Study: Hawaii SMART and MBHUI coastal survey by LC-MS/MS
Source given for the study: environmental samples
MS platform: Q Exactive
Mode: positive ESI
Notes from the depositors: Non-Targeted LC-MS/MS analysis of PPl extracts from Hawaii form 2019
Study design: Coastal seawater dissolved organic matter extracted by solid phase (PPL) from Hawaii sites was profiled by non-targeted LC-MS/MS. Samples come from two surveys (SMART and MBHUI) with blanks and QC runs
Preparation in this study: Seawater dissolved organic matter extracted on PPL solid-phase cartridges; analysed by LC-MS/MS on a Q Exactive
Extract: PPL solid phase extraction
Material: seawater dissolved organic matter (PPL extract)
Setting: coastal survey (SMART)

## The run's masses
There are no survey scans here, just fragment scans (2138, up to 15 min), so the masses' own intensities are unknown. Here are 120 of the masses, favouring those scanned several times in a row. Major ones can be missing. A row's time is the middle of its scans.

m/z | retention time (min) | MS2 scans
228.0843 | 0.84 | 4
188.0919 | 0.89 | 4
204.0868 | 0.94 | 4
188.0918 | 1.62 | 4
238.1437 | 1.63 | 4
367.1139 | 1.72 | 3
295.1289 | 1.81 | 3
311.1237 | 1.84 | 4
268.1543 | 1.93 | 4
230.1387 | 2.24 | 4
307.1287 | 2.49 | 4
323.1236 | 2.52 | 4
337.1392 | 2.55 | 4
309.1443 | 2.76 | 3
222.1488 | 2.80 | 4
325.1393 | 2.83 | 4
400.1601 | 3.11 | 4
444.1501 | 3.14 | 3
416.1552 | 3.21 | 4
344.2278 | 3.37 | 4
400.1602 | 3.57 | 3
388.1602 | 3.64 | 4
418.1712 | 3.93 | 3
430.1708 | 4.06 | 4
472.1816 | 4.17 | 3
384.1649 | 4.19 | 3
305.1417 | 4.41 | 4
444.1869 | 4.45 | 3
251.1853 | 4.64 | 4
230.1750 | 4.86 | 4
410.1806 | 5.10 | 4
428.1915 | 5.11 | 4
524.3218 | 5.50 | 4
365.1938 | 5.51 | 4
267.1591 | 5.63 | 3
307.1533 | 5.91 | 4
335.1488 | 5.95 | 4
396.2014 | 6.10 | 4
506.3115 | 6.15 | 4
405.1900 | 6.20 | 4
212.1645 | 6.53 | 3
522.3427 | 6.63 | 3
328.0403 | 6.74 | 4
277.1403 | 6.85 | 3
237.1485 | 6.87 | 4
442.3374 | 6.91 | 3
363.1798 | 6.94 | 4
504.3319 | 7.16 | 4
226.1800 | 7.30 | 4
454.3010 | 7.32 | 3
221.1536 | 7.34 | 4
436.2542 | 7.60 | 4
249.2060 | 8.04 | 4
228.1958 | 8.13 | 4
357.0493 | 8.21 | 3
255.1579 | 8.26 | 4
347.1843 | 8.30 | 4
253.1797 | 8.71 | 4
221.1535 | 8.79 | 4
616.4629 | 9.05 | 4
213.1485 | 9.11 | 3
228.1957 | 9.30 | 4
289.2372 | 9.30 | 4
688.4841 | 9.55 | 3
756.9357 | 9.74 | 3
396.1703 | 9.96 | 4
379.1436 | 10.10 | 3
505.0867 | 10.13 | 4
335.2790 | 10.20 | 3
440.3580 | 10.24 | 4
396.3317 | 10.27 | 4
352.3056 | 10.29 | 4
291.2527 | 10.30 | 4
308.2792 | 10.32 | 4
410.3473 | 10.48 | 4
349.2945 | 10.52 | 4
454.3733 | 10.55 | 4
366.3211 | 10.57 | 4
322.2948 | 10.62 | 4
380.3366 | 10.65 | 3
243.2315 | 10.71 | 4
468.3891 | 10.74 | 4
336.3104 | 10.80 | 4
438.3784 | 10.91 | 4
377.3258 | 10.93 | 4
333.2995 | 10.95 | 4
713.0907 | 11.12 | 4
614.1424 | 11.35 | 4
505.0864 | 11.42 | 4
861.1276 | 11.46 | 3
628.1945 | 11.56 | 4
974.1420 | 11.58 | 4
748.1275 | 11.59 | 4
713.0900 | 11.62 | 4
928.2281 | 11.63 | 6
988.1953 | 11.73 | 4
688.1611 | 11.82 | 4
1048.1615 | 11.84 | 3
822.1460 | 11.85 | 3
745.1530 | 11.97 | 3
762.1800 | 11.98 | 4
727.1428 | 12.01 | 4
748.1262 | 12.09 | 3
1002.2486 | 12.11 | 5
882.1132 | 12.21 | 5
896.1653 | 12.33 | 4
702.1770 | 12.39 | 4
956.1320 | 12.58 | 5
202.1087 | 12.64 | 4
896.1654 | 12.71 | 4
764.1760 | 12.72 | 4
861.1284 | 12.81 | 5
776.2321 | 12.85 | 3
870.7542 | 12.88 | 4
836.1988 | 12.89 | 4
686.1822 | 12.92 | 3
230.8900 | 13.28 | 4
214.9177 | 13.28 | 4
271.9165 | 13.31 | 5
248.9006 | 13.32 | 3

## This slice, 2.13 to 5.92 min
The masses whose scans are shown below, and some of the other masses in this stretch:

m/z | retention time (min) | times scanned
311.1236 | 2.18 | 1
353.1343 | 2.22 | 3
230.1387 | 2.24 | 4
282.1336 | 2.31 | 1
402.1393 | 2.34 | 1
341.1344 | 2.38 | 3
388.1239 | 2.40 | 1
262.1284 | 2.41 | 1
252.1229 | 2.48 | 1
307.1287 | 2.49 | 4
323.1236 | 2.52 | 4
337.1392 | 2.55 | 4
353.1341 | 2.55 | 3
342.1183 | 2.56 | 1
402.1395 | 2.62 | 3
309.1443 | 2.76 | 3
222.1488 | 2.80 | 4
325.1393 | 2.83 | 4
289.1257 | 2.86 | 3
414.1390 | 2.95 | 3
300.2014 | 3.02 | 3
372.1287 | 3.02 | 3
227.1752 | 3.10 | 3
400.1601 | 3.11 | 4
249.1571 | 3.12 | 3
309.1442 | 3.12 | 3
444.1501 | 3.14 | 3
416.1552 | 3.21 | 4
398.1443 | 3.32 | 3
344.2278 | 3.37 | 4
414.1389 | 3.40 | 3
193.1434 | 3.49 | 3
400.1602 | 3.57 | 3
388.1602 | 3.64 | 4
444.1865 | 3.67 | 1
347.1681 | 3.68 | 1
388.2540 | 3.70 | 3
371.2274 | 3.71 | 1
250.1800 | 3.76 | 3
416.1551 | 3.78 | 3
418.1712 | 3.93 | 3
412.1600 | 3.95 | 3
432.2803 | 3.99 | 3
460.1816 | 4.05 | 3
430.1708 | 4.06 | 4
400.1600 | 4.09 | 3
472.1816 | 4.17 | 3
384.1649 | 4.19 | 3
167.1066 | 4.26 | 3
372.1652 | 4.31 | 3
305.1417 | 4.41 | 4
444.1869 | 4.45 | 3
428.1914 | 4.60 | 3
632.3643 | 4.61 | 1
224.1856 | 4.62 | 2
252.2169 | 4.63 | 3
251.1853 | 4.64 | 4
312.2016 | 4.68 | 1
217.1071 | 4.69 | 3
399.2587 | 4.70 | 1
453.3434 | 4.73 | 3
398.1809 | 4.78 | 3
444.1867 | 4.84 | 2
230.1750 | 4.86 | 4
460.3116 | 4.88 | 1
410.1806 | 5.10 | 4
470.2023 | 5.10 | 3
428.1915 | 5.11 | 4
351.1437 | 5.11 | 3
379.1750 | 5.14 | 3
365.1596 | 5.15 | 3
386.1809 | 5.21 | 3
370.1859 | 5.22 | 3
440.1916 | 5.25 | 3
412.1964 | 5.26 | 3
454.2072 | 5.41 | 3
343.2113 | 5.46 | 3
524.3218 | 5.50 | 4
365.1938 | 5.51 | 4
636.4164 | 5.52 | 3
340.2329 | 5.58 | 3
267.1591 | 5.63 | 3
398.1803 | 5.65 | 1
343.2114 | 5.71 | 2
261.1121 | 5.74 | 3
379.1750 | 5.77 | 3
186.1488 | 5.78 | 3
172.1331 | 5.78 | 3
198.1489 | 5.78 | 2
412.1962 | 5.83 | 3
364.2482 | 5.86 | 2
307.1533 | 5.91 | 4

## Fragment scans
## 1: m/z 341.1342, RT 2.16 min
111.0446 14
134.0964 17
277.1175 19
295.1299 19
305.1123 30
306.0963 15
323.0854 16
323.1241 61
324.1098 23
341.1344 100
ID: Ion formula C15H21N2O7+; adduct and structure open.
Peaks: m/z 111.0446 C6H7O2+ | m/z 134.0964 C9H12N+ | m/z 295.1299 C14H19N2O5+ | m/z 323.1241 C15H19N2O6+ | m/z 324.1098 C15H18NO7+ | m/z 341.1344 C15H21N2O7+ precursor

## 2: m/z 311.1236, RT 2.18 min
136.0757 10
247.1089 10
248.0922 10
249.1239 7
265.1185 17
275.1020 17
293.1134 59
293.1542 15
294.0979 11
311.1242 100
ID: C14H19N2O6+; most likely C14H18N2O6 as [M+H]+. No structure assigned.
Peaks: m/z 136.0757 C8H10NO+ | m/z 247.1089 C13H15N2O3+ | m/z 248.0922 C13H14NO4+ | m/z 249.1239 C13H17N2O3+ | m/z 265.1185 C13H17N2O4+ | m/z 293.1134 C14H17N2O5+ | m/z 294.0979 C14H16NO6+ | m/z 311.1242 C14H19N2O6+ precursor

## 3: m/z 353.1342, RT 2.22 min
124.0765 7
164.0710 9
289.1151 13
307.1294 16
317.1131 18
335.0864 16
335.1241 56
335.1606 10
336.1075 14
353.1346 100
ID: Tentative composition C16H21N2O7+.
Peaks: m/z 124.0765 C7H10NO+ | m/z 164.0710 C9H10NO2+ | m/z 307.1294 C15H19N2O5+ | m/z 317.1131 C16H17N2O5+ | m/z 335.1241 C16H19N2O6+ | m/z 336.1075 C16H18NO7+ | m/z 353.1346 C16H21N2O7+ precursor

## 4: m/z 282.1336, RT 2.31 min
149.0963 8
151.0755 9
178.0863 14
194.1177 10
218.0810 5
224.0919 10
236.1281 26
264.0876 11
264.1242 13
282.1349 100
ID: C14H20NO5+; most likely C14H19NO5 as [M+H]+. No structure assigned.
Peaks: m/z 149.0963 C10H13O+ | m/z 151.0755 C9H11O2+ | m/z 178.0863 C10H12NO2+ | m/z 194.1177 C11H16NO2+ | m/z 218.0810 C12H12NO3+ | m/z 224.0919 C11H14NO4+ | m/z 236.1281 C13H18NO3+ | m/z 264.1242 C14H18NO4+ | m/z 282.1349 C14H20NO5+ precursor

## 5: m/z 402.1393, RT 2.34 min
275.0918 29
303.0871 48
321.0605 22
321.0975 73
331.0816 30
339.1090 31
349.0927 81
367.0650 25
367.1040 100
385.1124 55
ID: C17H24NO10+; most likely C17H20O10 as [M+NH4]+. No structure assigned.
Peaks: m/z 275.0918 C15H15O5+ | m/z 303.0871 C16H15O6+ | m/z 321.0605 C15H13O8+ | m/z 321.0975 C16H17O7+ | m/z 331.0816 C17H15O7+ | m/z 339.1090 C16H19O8+ | m/z 349.0927 C17H17O8+ | m/z 367.1040 C17H19O9+

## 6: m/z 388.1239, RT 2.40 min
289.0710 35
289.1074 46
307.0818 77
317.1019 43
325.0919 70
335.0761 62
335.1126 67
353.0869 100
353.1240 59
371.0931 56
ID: C16H22NO10+; most likely C16H18O10 as [M+NH4]+. No structure assigned.
Peaks: m/z 289.0710 C15H13O6+ | m/z 307.0818 C15H15O7+ | m/z 325.0919 C15H17O8+ | m/z 335.0761 C16H15O8+ | m/z 353.0869 C16H17O9+

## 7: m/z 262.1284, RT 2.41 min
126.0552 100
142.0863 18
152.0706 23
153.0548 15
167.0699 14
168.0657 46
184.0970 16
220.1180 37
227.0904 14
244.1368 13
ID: Ion formula C11H20NO6+; adduct and structure open.
Peaks: m/z 126.0552 C6H8NO2+ | m/z 142.0863 C7H12NO2+ | m/z 152.0706 C8H10NO2+ | m/z 153.0548 C8H9O3+ | m/z 167.0699 C9H11O3+ | m/z 168.0657 C8H10NO3+ | m/z 184.0970 C9H14NO3+ | m/z 220.1180 C9H18NO5+

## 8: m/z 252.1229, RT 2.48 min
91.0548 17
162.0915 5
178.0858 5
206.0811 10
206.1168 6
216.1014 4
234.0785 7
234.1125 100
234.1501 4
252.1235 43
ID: C13H18NO4+; most likely C13H17NO4 as [M+H]+. No structure assigned.
Peaks: m/z 91.0548 C7H7+ | m/z 162.0915 C10H12NO+ | m/z 178.0858 C10H12NO2+ | m/z 206.0811 C11H12NO3+ | m/z 234.1125 C13H16NO3+ | m/z 252.1235 C13H18NO4+ precursor

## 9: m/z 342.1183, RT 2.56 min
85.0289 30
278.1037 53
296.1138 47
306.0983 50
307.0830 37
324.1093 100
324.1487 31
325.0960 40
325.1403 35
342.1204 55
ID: C15H20NO8+; most likely C15H19NO8 as [M+H]+. No structure assigned.
Peaks: m/z 85.0289 C4H5O2+ | m/z 278.1037 C14H16NO5+ | m/z 296.1138 C14H18NO6+ | m/z 306.0983 C15H16NO6+ | m/z 307.0830 C15H15O7+ | m/z 324.1093 C15H18NO7+ | m/z 342.1204 C15H20NO8+ precursor

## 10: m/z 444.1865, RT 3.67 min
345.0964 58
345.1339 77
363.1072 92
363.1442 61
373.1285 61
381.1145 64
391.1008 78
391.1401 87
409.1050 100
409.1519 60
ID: C20H30NO10+; most likely C20H26O10 as [M+NH4]+. No structure assigned.
Peaks: m/z 345.1339 C19H21O6+ | m/z 363.1072 C18H19O8+ | m/z 363.1442 C19H23O7+ | m/z 373.1285 C20H21O7+ | m/z 391.1401 C20H23O8+ | m/z 409.1519 C20H25O9+

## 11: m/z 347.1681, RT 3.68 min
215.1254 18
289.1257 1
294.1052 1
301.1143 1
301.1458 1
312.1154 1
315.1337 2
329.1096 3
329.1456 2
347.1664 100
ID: Precursor loses C5H8O4 to 215.1254.

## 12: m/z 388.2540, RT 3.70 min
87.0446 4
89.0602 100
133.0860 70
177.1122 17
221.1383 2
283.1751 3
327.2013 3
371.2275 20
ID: C16H34O9, seen as [M+NH4]+; assigned to Octaethylene glycol, OCCOCCOCCOCCOCCOCCOCCOCCO. Class: Organooxygen compounds.
Structure candidates for C16H34O9 [M+NH4]+, most likely first: Octaethylene glycol, OCCOCCOCCOCCOCCOCCOCCOCCO (0.91) | none of these (0.09)
Peaks: m/z 87.0446 C4H7O2+ | m/z 89.0602 C4H9O2+ (*CCOCCO) | m/z 133.0860 C6H13O3+ (*CCOCCOCCO) | m/z 177.1122 C8H17O4+ (*CCOCCOCCOCCO) | m/z 371.2275 C16H35O9+

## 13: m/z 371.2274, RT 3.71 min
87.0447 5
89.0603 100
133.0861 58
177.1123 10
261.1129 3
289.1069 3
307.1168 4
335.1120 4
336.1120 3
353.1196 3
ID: Elutes with scan 12, and together they fit one molecule, C16H34O9, as [M+NH4]+ there and [M+H]+ here. Tentatively Octaethylene glycol, OCCOCCOCCOCCOCCOCCOCCOCCO (C16H34O9, [M+H]+).
Structure candidates for C16H34O9 [M+H]+, most likely first: Octaethylene glycol, OCCOCCOCCOCCOCCOCCOCCOCCO (0.65) | none of these (0.35)
Peaks: m/z 87.0447 C4H7O2+ | m/z 89.0603 C4H9O2+ | m/z 133.0861 C6H13O3+ | m/z 177.1123 C8H17O4+

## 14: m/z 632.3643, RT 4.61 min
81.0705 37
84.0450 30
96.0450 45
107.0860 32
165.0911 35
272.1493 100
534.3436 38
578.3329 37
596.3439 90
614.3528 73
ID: Tentative composition C31H54NO12+.
Peaks: m/z 81.0705 C6H9+ | m/z 84.0450 C4H6NO+ | m/z 96.0450 C5H6NO+ | m/z 107.0860 C8H11+ | m/z 165.0911 C10H13O2+ | m/z 272.1493 C13H22NO5+ | m/z 534.3436 C30H48NO7+ | m/z 578.3329 C31H48NO9+ | m/z 596.3439 C31H50NO10+ | m/z 614.3528 C31H52NO11+

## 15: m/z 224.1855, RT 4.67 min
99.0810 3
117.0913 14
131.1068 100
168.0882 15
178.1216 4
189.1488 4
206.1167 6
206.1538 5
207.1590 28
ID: C10H26NO4+; most likely C10H22O4 as [M+NH4]+. No structure assigned. Class: Organooxygen compounds.
Structure candidates for C10H22O4 [M+NH4]+, most likely first: 3-[3-(3-methoxypropoxy)propoxy]propan-1-ol, COCCCOCCCOCCCO (0.09) | COCC(C)OCC(C)OCC(C)O (0.04) | none of these (0.87)
Peaks: m/z 117.0913 C6H13O2+ | m/z 131.1068 C7H15O2+ | m/z 207.1590 C10H23O4+

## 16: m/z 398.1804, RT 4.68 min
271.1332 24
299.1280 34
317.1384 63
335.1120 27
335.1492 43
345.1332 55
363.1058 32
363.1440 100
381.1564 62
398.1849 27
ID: Ion formula C19H28NO8+; adduct and structure open.
Peaks: m/z 271.1332 C17H19O3+ | m/z 299.1280 C18H19O4+ | m/z 317.1384 C18H21O5+ | m/z 335.1492 C18H23O6+ | m/z 345.1332 C19H21O6+ | m/z 363.1440 C19H23O7+ | m/z 381.1564 C19H25O8+ | m/z 398.1849 C19H28NO8+ precursor

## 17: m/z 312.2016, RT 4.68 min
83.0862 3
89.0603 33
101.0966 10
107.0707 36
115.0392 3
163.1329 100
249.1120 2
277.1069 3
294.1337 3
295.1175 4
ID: C13H30NO7+; most likely C13H26O7 as [M+NH4]+. No structure assigned.
Structure candidates for C13H26O7 [M+NH4]+, most likely first: CCCCOCCOCCOC1OCC(O)C(O)C1O (in silico) (0.11) | none of these (0.89)
Peaks: m/z 89.0603 C4H9O2+ | m/z 101.0966 C6H13O+ | m/z 107.0707 C4H11O3+ | m/z 163.1329 C8H19O3+

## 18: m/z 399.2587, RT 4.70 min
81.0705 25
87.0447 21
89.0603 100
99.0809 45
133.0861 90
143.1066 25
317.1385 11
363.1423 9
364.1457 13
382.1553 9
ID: C18H39O9+; most likely C18H38O9 as [M+H]+. No structure assigned.
Peaks: m/z 81.0705 C6H9+ | m/z 87.0447 C4H7O2+ | m/z 89.0603 C4H9O2+ | m/z 99.0809 C6H11O+ | m/z 133.0861 C6H13O3+ | m/z 143.1066 C8H15O2+

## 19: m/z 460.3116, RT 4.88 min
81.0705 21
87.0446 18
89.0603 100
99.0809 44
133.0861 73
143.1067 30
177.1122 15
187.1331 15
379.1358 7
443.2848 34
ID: C20H46NO10+; most likely C20H42O10 as [M+NH4]+. No structure assigned.
Peaks: m/z 81.0705 C6H9+ | m/z 87.0446 C4H7O2+ | m/z 89.0603 C4H9O2+ | m/z 99.0809 C6H11O+ | m/z 133.0861 C6H13O3+ | m/z 143.1067 C8H15O2+ | m/z 177.1122 C8H17O4+ | m/z 187.1331 C10H19O3+ | m/z 443.2848 C20H43O10+

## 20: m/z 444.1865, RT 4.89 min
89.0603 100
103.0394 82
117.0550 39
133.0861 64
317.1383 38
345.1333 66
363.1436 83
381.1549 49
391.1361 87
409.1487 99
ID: C20H30NO10+; most likely C20H26O10 as [M+NH4]+. No structure assigned.
Peaks: m/z 89.0603 C4H9O2+ | m/z 103.0394 C4H7O3+ | m/z 117.0550 C5H9O3+ | m/z 133.0861 C6H13O3+ | m/z 317.1383 C18H21O5+ | m/z 345.1333 C19H21O6+ | m/z 363.1436 C19H23O7+ | m/z 381.1549 C19H25O8+

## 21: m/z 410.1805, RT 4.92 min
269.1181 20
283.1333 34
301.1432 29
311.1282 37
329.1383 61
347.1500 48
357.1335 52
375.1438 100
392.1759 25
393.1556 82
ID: C20H28NO8+; most likely C20H24O8 as [M+NH4]+. No structure assigned.
Peaks: m/z 269.1181 C17H17O3+ | m/z 283.1333 C18H19O3+ | m/z 301.1432 C18H21O4+ | m/z 311.1282 C19H19O4+ | m/z 329.1383 C19H21O5+ | m/z 347.1500 C19H23O6+ | m/z 357.1335 C20H21O6+ | m/z 375.1438 C20H23O7+ | m/z 393.1556 C20H25O8+

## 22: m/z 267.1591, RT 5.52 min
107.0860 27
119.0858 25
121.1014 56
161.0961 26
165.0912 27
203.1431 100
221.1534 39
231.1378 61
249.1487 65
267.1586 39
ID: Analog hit: parthenolide | C=C1C(=O)OC2C1CCC(C)=CCCC1(C)OC21 | [M+H]+ | delta +18.0106 | +H2O. (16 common, 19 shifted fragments) Ion formula C15H23O4+. Suggests water added: a hydrated form, or a less dehydrated ion of the same compound. The formula is firmer than the structure.
Peaks: m/z 107.0860 C8H11+ | m/z 119.0858 C9H11+ | m/z 121.1014 C9H13+ | m/z 161.0961 C11H13O+ | m/z 165.0912 C10H13O2+ | m/z 203.1431 C14H19O+ | m/z 221.1534 C14H21O2+ | m/z 231.1378 C15H19O2+ | m/z 249.1487 C15H21O3+ | m/z 267.1586 C15H23O4+ precursor

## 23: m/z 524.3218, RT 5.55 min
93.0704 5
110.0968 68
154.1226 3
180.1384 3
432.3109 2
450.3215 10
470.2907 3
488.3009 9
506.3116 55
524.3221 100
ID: Ion formula C28H46NO8+; adduct and structure open.
Peaks: m/z 93.0704 C7H9+ | m/z 110.0968 C7H12N+ | m/z 154.1226 C9H16NO+ | m/z 180.1384 C11H18NO+ | m/z 450.3215 C26H44NO5+ | m/z 488.3009 C28H42NO6+ | m/z 506.3116 C28H44NO7+ | m/z 524.3221 C28H46NO8+ precursor

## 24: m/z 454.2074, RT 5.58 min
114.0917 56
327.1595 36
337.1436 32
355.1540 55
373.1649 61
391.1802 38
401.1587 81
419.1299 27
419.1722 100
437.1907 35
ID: Ion formula C22H32NO9+; adduct and structure open.
Peaks: m/z 327.1595 C20H23O4+ | m/z 337.1436 C21H21O4+ | m/z 355.1540 C21H23O5+ | m/z 373.1649 C21H25O6+ | m/z 419.1722 C22H27O8+

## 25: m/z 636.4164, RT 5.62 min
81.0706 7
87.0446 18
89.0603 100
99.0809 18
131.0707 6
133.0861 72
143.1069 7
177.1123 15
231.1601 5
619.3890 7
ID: C28H62NO14+; most likely C28H58O14 as [M+NH4]+. No structure assigned.
Peaks: m/z 81.0706 C6H9+ | m/z 87.0446 C4H7O2+ | m/z 89.0603 C4H9O2+ | m/z 99.0809 C6H11O+ | m/z 131.0707 C6H11O3+ | m/z 133.0861 C6H13O3+ | m/z 143.1069 C8H15O2+ | m/z 177.1123 C8H17O4+ | m/z 231.1601 C12H23O4+

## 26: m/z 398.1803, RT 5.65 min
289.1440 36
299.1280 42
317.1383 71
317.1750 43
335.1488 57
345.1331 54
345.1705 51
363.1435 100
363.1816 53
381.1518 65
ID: C19H28NO8+; most likely C19H24O8 as [M+NH4]+. No structure assigned.
Peaks: m/z 289.1440 C17H21O4+ | m/z 299.1280 C18H19O4+ | m/z 317.1383 C18H21O5+ | m/z 335.1488 C18H23O6+ | m/z 345.1331 C19H21O6+ | m/z 363.1435 C19H23O7+

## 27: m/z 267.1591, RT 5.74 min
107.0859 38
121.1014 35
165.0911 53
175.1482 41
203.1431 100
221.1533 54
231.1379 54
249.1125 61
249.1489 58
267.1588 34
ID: Ion formula C15H23O4+; adduct and structure open. Class: Prenol lipids.
Peaks: m/z 107.0859 C8H11+ | m/z 121.1014 C9H13+ | m/z 165.0911 C10H13O2+ | m/z 175.1482 C13H19+ | m/z 203.1431 C14H19O+ | m/z 221.1533 C14H21O2+ | m/z 231.1379 C15H19O2+ | m/z 249.1489 C15H21O3+ | m/z 267.1588 C15H23O4+ precursor

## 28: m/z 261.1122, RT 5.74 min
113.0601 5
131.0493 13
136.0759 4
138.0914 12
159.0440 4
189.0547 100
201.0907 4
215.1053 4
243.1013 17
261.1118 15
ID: Ion formula C15H17O4+; adduct and structure open. Class: Coumarins and derivatives.
Peaks: m/z 113.0601 C6H9O2+ | m/z 131.0493 C9H7O+ | m/z 189.0547 C11H9O3+ | m/z 201.0907 C13H13O2+ | m/z 261.1118 C15H17O4+ precursor

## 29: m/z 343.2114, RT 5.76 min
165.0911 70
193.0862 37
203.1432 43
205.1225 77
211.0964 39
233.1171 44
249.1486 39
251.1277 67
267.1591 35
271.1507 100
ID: C18H31O6+; most likely C18H30O6 as [M+H]+. No structure assigned.
Peaks: m/z 165.0911 C10H13O2+ | m/z 211.0964 C11H15O4+ | m/z 249.1486 C15H21O3+ | m/z 267.1591 C15H23O4+

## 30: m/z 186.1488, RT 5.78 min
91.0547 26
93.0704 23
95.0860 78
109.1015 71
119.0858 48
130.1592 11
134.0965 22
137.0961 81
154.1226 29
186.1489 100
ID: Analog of gabapentin (NCC1(CC(=O)O)CCCCC1); mass difference +14.0157, +CH2. (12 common, 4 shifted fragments) Likely C10H19NO2, observed as [M+H]+. Treat the relationship as a lead only.
Peaks: m/z 91.0547 C7H7+ | m/z 93.0704 C7H9+ | m/z 95.0860 C7H11+ | m/z 109.1015 C8H13+ | m/z 119.0858 C9H11+ | m/z 137.0961 C9H13O+ | m/z 154.1226 C9H16NO+ | m/z 186.1489 C10H20NO2+ precursor

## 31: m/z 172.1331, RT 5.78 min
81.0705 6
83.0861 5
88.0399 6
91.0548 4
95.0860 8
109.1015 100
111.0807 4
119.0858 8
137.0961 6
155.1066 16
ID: Ion formula C9H18NO2+; adduct and structure open.
Peaks: m/z 81.0705 C6H9+ | m/z 83.0861 C6H11+ | m/z 95.0860 C7H11+ | m/z 109.1015 C8H13+ | m/z 119.0858 C9H11+ | m/z 137.0961 C9H13O+ | m/z 155.1066 C9H15O2+

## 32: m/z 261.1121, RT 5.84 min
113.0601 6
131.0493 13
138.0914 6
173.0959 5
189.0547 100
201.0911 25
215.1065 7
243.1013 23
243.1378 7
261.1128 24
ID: Ion formula C15H17O4+; adduct and structure open. Class: Coumarins and derivatives.
Peaks: m/z 113.0601 C6H9O2+ | m/z 131.0493 C9H7O+ | m/z 173.0959 C12H13O+ | m/z 189.0547 C11H9O3+ | m/z 201.0911 C13H13O2+ | m/z 215.1065 C14H15O2+ | m/z 261.1128 C15H17O4+ precursor

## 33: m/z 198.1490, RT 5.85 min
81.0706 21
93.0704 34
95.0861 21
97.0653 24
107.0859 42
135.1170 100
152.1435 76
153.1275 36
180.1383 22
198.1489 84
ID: Ion formula C11H20NO2+; adduct and structure open.
Peaks: m/z 81.0706 C6H9+ | m/z 93.0704 C7H9+ | m/z 95.0861 C7H11+ | m/z 97.0653 C6H9O+ | m/z 107.0859 C8H11+ | m/z 135.1170 C10H15+ | m/z 152.1435 C10H18N+ | m/z 153.1275 C10H17O+ | m/z 180.1383 C11H18NO+ | m/z 198.1489 C11H20NO2+ precursor

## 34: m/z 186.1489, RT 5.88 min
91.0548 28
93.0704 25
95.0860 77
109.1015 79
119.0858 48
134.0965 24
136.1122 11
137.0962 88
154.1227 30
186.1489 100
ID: Ion formula C10H20NO2+; adduct and structure open.
Peaks: m/z 91.0548 C7H7+ | m/z 93.0704 C7H9+ | m/z 95.0860 C7H11+ | m/z 109.1015 C8H13+ | m/z 119.0858 C9H11+ | m/z 134.0965 C9H12N+ | m/z 136.1122 C9H14N+ | m/z 137.0962 C9H13O+ | m/z 154.1227 C9H16NO+ | m/z 186.1489 C10H20NO2+ precursor

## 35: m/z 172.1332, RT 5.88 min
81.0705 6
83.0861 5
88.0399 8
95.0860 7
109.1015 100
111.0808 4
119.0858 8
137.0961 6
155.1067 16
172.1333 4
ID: Ion formula C9H18NO2+; adduct and structure open.
Peaks: m/z 81.0705 C6H9+ | m/z 83.0861 C6H11+ | m/z 95.0860 C7H11+ | m/z 109.1015 C8H13+ | m/z 111.0808 C7H11O+ | m/z 119.0858 C9H11+ | m/z 137.0961 C9H13O+ | m/z 155.1067 C9H15O2+ | m/z 172.1333 C9H18NO2+ precursor

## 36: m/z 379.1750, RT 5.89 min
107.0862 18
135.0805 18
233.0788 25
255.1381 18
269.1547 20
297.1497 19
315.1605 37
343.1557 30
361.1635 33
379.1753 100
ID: C20H27O7+; most likely C20H26O7 as [M+H]+. No structure assigned.
Peaks: m/z 107.0862 C8H11+ | m/z 135.0805 C9H11O+ | m/z 255.1381 C17H19O2+ | m/z 269.1547 C18H21O2+ | m/z 297.1497 C19H21O3+ | m/z 315.1605 C19H23O4+ | m/z 343.1557 C20H23O5+ | m/z 379.1753 C20H27O7+ precursor

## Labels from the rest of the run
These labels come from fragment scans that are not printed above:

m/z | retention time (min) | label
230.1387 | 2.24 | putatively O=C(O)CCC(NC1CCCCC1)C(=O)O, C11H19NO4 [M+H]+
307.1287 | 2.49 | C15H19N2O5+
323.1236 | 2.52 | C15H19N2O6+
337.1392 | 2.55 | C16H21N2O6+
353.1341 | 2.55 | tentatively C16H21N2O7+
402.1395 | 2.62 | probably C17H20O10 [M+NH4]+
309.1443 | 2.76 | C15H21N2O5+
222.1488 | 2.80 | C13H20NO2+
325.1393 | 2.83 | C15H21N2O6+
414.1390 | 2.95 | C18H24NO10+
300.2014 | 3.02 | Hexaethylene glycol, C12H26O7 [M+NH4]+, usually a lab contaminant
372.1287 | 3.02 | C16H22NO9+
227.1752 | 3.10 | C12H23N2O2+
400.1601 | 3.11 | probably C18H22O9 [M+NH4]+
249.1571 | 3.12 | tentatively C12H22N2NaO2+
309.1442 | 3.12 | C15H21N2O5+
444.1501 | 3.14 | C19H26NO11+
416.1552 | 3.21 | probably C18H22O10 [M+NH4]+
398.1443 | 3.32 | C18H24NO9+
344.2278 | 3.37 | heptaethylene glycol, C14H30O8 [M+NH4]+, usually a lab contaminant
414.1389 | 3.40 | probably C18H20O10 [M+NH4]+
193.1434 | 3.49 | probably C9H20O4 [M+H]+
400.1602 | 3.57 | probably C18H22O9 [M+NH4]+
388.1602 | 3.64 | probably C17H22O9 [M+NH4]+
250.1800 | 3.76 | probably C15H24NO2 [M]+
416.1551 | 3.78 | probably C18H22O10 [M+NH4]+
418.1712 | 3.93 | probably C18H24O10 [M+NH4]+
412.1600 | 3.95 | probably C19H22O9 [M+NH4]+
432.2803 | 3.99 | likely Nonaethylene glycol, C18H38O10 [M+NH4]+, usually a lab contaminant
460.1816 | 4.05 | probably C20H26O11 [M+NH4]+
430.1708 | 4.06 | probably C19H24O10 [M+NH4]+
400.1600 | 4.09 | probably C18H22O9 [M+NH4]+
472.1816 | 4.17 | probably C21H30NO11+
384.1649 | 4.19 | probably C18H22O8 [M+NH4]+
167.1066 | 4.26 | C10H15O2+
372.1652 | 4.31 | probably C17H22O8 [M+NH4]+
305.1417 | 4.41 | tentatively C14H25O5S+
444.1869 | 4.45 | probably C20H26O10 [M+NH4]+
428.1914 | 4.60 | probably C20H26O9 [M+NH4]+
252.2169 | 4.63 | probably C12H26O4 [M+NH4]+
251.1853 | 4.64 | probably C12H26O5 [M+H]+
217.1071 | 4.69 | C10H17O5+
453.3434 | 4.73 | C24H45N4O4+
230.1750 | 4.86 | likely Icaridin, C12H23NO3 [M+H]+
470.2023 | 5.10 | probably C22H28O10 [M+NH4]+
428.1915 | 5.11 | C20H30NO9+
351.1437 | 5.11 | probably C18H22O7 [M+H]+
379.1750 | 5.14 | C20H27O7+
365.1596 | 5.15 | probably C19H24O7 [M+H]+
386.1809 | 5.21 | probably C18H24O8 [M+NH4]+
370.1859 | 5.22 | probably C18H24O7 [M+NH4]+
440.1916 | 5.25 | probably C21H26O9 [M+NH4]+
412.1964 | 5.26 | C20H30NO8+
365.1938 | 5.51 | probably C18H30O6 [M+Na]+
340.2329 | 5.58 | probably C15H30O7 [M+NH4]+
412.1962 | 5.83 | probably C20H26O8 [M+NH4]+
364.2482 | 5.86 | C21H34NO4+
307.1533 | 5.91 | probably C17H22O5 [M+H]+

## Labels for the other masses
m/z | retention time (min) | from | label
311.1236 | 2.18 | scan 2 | probably C14H18N2O6 [M+H]+
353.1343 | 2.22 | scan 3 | tentatively C16H21N2O7+
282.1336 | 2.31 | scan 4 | probably C14H19NO5 [M+H]+
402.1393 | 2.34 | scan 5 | probably C17H20O10 [M+NH4]+
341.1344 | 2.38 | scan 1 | C15H21N2O7+
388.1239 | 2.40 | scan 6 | probably C16H18O10 [M+NH4]+
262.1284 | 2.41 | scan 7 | C11H20NO6+
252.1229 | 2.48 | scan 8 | probably C13H17NO4 [M+H]+
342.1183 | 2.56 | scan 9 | probably C15H19NO8 [M+H]+
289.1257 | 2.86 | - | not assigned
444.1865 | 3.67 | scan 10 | probably C20H26O10 [M+NH4]+
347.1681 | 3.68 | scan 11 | not assigned
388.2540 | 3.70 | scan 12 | Octaethylene glycol, C16H34O9 [M+NH4]+, usually a lab contaminant
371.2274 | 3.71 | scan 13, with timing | probably [M+H]+ of the molecule that gives 388.2540 (Octaethylene glycol), usually a lab contaminant
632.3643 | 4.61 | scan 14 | tentatively C31H54NO12+
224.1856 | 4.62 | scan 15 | probably C10H22O4 [M+NH4]+
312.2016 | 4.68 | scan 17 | probably C13H26O7 [M+NH4]+
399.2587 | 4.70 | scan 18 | probably C18H38O9 [M+H]+
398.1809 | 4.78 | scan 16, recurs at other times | C19H28NO8+ (perhaps background, or a peak's tail)
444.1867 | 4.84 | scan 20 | probably C20H26O10 [M+NH4]+
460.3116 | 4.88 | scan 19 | probably C20H42O10 [M+NH4]+, in a PEG-type series, so probably a contaminant
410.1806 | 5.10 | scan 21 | probably C20H24O8 [M+NH4]+
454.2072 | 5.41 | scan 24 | C22H32NO9+
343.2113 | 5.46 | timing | probably [M+H]+ of the molecule that gives 365.1938 (C18H30O6)
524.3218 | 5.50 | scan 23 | C28H46NO8+
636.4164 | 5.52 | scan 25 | probably C28H58O14 [M+NH4]+, in a PEG-type series, so probably a contaminant
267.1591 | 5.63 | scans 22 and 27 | C15H23O4+
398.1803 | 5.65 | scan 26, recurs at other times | probably C19H24O8 [M+NH4]+ (perhaps background, or a peak's tail)
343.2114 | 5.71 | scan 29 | probably C18H30O6 [M+H]+
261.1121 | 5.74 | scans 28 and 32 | C15H17O4+
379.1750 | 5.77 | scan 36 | probably C20H26O7 [M+H]+
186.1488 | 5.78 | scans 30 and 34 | probably C10H19NO2 [M+H]+
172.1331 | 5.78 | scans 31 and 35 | C9H18NO2+
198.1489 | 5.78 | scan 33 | C11H20NO2+

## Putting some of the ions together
- At 3.70 min, 2 masses probably come from one molecule, Octaethylene glycol (C16H34O9), usually a lab contaminant: 388.2540 [M+NH4]+ and 371.2274 [M+H]+.
- At 5.51 min, 2 masses probably come from one molecule, C18H30O6: 365.1938 [M+Na]+ and 343.2113 [M+H]+.